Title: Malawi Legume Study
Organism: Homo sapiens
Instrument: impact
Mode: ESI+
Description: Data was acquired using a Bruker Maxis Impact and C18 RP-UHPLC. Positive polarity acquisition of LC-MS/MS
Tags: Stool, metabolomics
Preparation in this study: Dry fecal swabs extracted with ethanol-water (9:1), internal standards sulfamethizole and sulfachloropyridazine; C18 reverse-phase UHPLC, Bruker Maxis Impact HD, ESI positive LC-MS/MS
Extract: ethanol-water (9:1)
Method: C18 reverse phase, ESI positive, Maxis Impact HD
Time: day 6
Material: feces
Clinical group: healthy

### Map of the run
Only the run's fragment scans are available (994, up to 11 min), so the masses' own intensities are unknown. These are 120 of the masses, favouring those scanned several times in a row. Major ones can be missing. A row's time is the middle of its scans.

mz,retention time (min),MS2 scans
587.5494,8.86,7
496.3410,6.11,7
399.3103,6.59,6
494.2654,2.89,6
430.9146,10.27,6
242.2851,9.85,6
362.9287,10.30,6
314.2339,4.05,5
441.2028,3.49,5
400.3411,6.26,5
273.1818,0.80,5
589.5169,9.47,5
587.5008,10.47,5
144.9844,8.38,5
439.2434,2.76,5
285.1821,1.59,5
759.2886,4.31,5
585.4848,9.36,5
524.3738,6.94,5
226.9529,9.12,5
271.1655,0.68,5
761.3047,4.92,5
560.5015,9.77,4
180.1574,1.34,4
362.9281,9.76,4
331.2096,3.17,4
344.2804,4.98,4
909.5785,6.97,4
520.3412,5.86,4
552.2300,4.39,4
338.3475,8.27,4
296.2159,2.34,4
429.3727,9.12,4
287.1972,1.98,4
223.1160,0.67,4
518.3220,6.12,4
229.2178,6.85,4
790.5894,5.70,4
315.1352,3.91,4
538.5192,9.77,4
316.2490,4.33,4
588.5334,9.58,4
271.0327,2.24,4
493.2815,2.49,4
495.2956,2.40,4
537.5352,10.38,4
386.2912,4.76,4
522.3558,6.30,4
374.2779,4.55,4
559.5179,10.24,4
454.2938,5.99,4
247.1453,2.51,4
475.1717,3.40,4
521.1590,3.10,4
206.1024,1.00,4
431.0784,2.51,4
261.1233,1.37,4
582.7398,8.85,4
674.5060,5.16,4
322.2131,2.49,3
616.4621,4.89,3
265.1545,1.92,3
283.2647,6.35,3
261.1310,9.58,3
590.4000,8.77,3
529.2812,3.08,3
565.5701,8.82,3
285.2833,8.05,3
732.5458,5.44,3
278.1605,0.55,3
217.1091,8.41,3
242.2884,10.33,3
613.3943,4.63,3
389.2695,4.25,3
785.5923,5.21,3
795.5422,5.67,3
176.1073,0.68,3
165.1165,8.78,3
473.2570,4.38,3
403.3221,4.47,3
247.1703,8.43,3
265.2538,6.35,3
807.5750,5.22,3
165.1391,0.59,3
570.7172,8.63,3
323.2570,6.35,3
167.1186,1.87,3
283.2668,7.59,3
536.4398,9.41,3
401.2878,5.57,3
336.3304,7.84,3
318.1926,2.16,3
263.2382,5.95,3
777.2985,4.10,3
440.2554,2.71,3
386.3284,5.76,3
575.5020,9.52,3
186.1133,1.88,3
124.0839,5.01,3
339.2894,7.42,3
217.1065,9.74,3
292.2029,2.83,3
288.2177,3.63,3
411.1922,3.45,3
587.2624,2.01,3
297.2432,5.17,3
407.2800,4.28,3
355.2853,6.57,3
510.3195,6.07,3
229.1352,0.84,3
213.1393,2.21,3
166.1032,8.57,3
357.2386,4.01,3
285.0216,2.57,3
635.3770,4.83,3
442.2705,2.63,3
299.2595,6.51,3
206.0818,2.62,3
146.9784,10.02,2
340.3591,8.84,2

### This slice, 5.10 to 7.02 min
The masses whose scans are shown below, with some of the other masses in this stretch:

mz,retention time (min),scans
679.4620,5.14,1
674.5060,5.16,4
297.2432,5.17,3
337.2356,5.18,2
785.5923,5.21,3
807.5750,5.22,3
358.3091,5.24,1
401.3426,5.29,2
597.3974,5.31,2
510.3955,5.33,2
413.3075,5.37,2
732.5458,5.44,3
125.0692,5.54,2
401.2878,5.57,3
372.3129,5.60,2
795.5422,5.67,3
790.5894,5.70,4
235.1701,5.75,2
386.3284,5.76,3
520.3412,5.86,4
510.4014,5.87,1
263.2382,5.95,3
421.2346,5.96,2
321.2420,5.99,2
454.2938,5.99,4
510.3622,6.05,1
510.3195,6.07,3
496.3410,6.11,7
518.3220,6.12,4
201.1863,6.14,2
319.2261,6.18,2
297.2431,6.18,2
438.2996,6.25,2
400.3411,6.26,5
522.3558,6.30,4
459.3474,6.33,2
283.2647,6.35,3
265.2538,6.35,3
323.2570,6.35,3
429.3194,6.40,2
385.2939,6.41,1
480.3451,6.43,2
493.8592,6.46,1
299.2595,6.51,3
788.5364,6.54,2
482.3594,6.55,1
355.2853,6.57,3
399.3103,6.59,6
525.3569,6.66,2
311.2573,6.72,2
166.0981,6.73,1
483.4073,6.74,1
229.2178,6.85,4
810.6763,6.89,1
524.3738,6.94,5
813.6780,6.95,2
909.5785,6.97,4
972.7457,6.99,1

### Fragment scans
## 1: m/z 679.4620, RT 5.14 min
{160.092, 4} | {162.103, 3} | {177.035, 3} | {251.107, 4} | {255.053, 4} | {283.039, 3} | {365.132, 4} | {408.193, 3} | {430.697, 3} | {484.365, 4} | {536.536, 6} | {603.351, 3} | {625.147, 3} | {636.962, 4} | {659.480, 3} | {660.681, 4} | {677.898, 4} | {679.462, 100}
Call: Best ion formula, uncertain: C33H68NaO12+. This ion alone may not settle the call.

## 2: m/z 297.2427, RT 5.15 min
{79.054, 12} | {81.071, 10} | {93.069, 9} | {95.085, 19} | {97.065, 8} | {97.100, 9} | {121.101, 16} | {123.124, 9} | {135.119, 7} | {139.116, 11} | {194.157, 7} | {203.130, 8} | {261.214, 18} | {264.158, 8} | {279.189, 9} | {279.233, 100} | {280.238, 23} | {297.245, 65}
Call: Precursor loses H2O to 279.233. Tentative formulas, best first: C18H33O3+, score 0.92. Top candidate: [M+H]+ of C18H32O3. If C18H33O3+: peaks explained: 279.233 C18H31O2+, 121.101 C9H13+, 97.065 C6H9O+, 95.085 C7H11+, 93.069 C7H9+, 81.071 C6H9+, 79.054 C6H7+. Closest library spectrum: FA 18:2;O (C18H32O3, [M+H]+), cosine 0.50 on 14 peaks; too weak to name it.

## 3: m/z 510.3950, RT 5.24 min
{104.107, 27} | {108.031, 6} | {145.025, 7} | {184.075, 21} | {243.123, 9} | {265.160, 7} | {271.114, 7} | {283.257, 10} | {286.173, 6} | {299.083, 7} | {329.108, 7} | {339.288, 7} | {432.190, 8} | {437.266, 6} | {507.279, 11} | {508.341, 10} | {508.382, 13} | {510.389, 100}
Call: The ion is C26H57NO6P+. A better scan would help confirm this.

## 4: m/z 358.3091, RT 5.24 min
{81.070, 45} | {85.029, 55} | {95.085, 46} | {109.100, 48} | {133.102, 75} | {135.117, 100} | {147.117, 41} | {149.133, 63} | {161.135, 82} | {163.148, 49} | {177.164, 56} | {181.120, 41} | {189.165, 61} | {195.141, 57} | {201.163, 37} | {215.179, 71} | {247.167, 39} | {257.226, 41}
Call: By mass alone: 149.133 C11H17+, 147.117 C11H15+, 135.117 C10H15+, 133.102 C10H13+, 95.085 C7H11+, 85.029 C4H5O2+, 81.070 C6H9+. Formula: undetermined. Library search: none.

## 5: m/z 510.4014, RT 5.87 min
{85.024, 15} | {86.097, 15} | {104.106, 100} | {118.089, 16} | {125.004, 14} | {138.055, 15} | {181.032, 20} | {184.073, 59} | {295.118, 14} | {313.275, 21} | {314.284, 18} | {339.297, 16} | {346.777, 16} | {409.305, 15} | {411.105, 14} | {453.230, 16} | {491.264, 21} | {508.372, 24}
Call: By mass alone: 104.106 C5H14NO+, 86.097 C5H12N+. Formula: undetermined. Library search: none.

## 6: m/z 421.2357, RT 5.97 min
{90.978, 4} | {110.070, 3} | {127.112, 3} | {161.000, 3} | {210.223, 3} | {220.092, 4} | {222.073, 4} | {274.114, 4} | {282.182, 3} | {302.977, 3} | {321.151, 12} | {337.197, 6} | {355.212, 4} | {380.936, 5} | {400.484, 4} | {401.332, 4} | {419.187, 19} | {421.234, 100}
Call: Best ion formula, uncertain: C18H39NaO7P+. A better scan would help confirm this.

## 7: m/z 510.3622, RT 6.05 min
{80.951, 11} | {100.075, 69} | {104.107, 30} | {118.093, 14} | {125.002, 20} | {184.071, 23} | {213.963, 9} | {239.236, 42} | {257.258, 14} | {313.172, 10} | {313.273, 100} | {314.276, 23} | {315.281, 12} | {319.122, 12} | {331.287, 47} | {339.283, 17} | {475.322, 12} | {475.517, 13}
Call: Best ion formula, uncertain: C25H52NO9+. Estimated probability 0.74.
Annotated peaks: 313.273 = C19H37O3+ (C6H15NO6 lost) | 239.236 = C16H31O+

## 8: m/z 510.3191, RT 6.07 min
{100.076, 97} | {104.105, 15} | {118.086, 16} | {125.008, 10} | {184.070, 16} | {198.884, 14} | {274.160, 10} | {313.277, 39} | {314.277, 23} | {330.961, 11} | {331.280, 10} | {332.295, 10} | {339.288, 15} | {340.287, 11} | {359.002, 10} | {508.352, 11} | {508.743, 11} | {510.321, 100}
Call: Best ion formula, uncertain: C24H49NO8P+. Estimated probability 0.65. Class: Glycerophospholipids.
Chance of each structure for C24H48NO8P [M+H]+: CCCCCCCCCCCCCCCC(=O)OCC(O)COP(=O)(O)OCCNC(=O)CC: 0.43 | other: 0.57
Annotated peaks: 510.321 = precursor | 340.287 = C20H38NO3+ (C4H11O5P lost) | 339.288 = C21H39O3+ (C3H10NO5P lost) | 332.295 = C22H38NO+ | 274.160 = C20H20N+ | 118.086 = C5H12NO2+ | 100.076 = C5H10NO+

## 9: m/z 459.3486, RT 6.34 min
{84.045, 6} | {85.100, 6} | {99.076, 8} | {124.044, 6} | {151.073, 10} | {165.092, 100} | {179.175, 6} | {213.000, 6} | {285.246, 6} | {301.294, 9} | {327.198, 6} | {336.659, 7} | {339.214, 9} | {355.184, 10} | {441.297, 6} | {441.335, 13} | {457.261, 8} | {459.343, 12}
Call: Best ion formula, uncertain: C29H47O4+. Estimated probability 0.80.
Annotated peaks: 459.343 = precursor | 441.335 = C29H45O3+ (H2O lost) | 165.092 = C10H13O2+ | 85.100 = C6H13+

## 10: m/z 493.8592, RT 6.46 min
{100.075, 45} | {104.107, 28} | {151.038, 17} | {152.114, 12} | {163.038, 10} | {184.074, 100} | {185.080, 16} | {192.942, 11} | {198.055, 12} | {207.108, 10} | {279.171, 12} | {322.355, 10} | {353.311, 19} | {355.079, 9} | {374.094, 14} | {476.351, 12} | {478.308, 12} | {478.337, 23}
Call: By mass alone: 104.107 C5H14NO+. Formula: undetermined. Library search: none.

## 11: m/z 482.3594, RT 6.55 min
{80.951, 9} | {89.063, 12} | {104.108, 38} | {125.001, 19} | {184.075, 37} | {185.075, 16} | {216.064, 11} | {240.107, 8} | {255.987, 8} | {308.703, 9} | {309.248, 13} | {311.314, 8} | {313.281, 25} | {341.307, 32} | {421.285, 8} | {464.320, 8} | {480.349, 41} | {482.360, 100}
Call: The ion is C24H53NO6P+. A better scan would help confirm this.

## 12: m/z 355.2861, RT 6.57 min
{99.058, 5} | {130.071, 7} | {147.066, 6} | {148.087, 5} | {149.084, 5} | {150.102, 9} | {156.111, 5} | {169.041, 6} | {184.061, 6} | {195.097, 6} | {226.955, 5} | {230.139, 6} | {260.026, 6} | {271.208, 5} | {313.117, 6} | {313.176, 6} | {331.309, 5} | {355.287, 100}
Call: Best ion formula, uncertain: C21H39O4+. A better scan would help confirm this.

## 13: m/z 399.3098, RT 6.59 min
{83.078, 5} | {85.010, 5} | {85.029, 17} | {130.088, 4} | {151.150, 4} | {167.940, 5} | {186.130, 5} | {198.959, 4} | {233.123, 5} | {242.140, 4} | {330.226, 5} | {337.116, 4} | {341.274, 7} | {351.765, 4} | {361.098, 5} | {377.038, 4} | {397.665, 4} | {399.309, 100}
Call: Best ion formula, uncertain: C21H44NaO5+. This ion alone may not settle the call.

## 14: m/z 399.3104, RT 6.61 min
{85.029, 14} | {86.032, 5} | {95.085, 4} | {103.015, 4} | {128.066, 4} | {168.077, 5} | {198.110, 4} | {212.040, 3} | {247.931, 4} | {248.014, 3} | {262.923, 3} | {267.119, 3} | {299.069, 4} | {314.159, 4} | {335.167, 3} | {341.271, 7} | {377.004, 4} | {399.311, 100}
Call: Best ion formula, uncertain: C21H44NaO5+. This ion alone may not settle the call.

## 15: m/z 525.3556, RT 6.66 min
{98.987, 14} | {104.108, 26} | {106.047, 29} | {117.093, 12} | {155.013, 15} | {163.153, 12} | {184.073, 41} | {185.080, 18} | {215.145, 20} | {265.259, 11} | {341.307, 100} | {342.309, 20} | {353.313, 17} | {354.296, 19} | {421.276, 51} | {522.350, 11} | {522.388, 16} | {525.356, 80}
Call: By mass alone: 104.108 C5H14NO+. Formula: undetermined. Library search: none.

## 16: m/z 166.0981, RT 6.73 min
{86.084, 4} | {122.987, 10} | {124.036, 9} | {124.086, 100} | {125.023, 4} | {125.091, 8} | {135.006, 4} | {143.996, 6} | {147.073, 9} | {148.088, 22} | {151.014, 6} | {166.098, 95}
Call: Ion C8H12N3O+, likely [M+H]+ of C8H11N3O; structure open. A better scan would help confirm this. Estimated probability 0.76.
Annotated peaks: 166.098 = precursor | 148.088 = C8H10N3+ (H2O lost) | 124.086 = C6H10N3+ (C2H2O lost)

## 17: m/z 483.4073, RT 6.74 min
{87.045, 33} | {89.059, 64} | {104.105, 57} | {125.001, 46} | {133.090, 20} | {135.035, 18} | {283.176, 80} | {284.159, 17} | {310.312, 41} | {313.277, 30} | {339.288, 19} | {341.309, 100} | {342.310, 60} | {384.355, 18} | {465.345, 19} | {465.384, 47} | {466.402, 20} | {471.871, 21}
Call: By mass alone: 89.059 C4H9O2+, 87.045 C4H7O2+. Formula: undetermined. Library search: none.

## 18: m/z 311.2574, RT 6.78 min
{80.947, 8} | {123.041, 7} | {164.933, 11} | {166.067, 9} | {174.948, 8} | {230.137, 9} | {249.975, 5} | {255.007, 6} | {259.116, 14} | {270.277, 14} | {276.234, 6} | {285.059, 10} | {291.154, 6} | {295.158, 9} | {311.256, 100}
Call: Best ion formula, uncertain: C19H35O3+. A better scan would help confirm this.

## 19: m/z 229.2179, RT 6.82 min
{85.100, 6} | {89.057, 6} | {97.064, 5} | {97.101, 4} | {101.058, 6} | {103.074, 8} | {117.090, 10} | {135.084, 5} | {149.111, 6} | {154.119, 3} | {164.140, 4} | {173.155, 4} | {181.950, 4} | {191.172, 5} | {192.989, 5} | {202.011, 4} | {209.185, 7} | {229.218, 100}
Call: Best ion formula, uncertain: C14H29O2+.

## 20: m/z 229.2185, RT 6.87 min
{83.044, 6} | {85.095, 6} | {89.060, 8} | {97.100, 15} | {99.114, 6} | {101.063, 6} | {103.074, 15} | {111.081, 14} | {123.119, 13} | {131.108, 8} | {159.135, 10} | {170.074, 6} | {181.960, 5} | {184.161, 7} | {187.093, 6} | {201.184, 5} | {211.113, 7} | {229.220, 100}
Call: Precursor loses C2H7N to 184.161. By mass alone: 131.108 C7H15O2+. Formula: undetermined. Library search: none.

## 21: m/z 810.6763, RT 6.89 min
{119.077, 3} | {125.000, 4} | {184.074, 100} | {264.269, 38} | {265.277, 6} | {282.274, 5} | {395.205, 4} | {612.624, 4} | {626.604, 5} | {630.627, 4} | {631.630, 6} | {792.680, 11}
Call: Formula: undetermined. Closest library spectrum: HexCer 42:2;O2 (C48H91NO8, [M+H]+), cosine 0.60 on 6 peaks; too weak to name it.

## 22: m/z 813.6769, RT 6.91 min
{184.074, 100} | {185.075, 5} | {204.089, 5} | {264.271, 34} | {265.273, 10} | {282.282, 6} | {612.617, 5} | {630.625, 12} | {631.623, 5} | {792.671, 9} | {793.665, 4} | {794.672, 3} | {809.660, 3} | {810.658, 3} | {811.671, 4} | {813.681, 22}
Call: Tentatively the lipid SM 42:3;O2 (C47H91N2O6P, [M+H]+). The selected precursor is its M+2 isotope peak. Estimated probability 0.53.

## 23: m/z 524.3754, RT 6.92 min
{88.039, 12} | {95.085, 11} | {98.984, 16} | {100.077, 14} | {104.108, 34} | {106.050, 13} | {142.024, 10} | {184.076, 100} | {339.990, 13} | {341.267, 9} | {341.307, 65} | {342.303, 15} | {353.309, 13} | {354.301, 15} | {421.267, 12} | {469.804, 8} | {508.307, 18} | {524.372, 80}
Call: The ion is C26H55NO7P+. A better scan would help confirm this. Estimated probability 0.94.
Annotated peaks: 524.372 = precursor | 354.301 = C21H40NO3+ | 341.307 = C21H41O3+ (C5H14NO4P lost) | 341.267 = C20H37O4+ | 184.076 = C12H10NO+ | 106.050 = C3H8NO3+ | 104.108 = C5H14NO+ | 98.984 = H4O4P+ | 95.085 = C7H11+ | 88.039 = C3H6NO2+

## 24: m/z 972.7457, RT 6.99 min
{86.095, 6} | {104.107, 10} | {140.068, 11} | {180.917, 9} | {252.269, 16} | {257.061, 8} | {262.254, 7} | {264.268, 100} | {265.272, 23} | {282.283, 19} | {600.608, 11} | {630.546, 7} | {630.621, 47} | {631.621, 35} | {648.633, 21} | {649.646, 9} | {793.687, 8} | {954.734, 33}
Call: Precursor loses H2O to 954.734. By mass alone: 104.107 C5H14NO+, 86.095 C5H12N+. Formula: undetermined. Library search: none.

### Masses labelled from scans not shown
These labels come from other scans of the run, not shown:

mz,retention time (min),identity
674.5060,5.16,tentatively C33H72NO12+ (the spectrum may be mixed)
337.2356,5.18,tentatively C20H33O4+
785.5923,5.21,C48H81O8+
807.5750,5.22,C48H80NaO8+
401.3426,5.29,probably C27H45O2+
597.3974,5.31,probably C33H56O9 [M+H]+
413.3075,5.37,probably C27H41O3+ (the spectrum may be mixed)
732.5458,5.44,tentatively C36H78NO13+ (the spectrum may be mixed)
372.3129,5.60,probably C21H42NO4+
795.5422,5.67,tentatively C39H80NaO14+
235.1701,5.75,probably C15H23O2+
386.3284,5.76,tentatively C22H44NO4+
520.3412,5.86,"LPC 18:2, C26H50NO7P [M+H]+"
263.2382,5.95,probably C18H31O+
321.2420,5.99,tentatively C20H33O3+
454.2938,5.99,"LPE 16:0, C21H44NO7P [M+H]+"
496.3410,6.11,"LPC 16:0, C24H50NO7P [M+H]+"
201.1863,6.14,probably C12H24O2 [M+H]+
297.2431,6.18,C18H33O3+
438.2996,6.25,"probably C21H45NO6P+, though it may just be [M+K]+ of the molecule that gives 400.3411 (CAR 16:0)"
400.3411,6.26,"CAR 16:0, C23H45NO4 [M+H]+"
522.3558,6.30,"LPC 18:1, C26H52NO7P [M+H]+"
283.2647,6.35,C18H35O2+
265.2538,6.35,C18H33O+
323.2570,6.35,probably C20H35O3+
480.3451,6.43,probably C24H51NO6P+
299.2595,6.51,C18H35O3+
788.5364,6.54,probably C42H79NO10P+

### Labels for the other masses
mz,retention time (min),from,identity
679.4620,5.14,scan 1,tentatively C33H68NaO12+
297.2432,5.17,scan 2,no label
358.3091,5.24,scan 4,no label
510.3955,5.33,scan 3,probably C26H57NO6P+
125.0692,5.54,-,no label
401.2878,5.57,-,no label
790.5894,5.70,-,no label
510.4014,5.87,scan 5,no label
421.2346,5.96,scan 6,tentatively C18H39NaO7P+
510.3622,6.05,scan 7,tentatively C25H52NO9+
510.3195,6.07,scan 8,tentatively C24H49NO8P+
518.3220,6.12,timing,probably [M+Na]+ of the molecule that gives 496.3410 (LPC 16:0)
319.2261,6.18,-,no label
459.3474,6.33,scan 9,tentatively C29H47O4+
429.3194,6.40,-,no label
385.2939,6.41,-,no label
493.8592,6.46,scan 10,no label
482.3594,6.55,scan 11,probably C24H53NO6P+
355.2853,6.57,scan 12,tentatively C21H39O4+
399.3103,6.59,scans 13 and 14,tentatively C21H44NaO5+
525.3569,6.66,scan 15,no label
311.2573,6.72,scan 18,tentatively C19H35O3+
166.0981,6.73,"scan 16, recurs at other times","probably C8H11N3O [M+H]+ (perhaps background, or a peak's tail)"
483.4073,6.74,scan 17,no label
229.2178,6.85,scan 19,tentatively C14H29O2+
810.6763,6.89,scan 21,no label
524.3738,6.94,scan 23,probably C26H55NO7P+
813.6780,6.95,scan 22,perhaps an isotope peak of C47H92N2O6P+
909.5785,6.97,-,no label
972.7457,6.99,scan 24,no label

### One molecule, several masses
- At 6.11 min, 2 masses probably come from one molecule, LPC 16:0 (C24H50NO7P): 496.3410 [M+H]+ and 518.3220 [M+Na]+.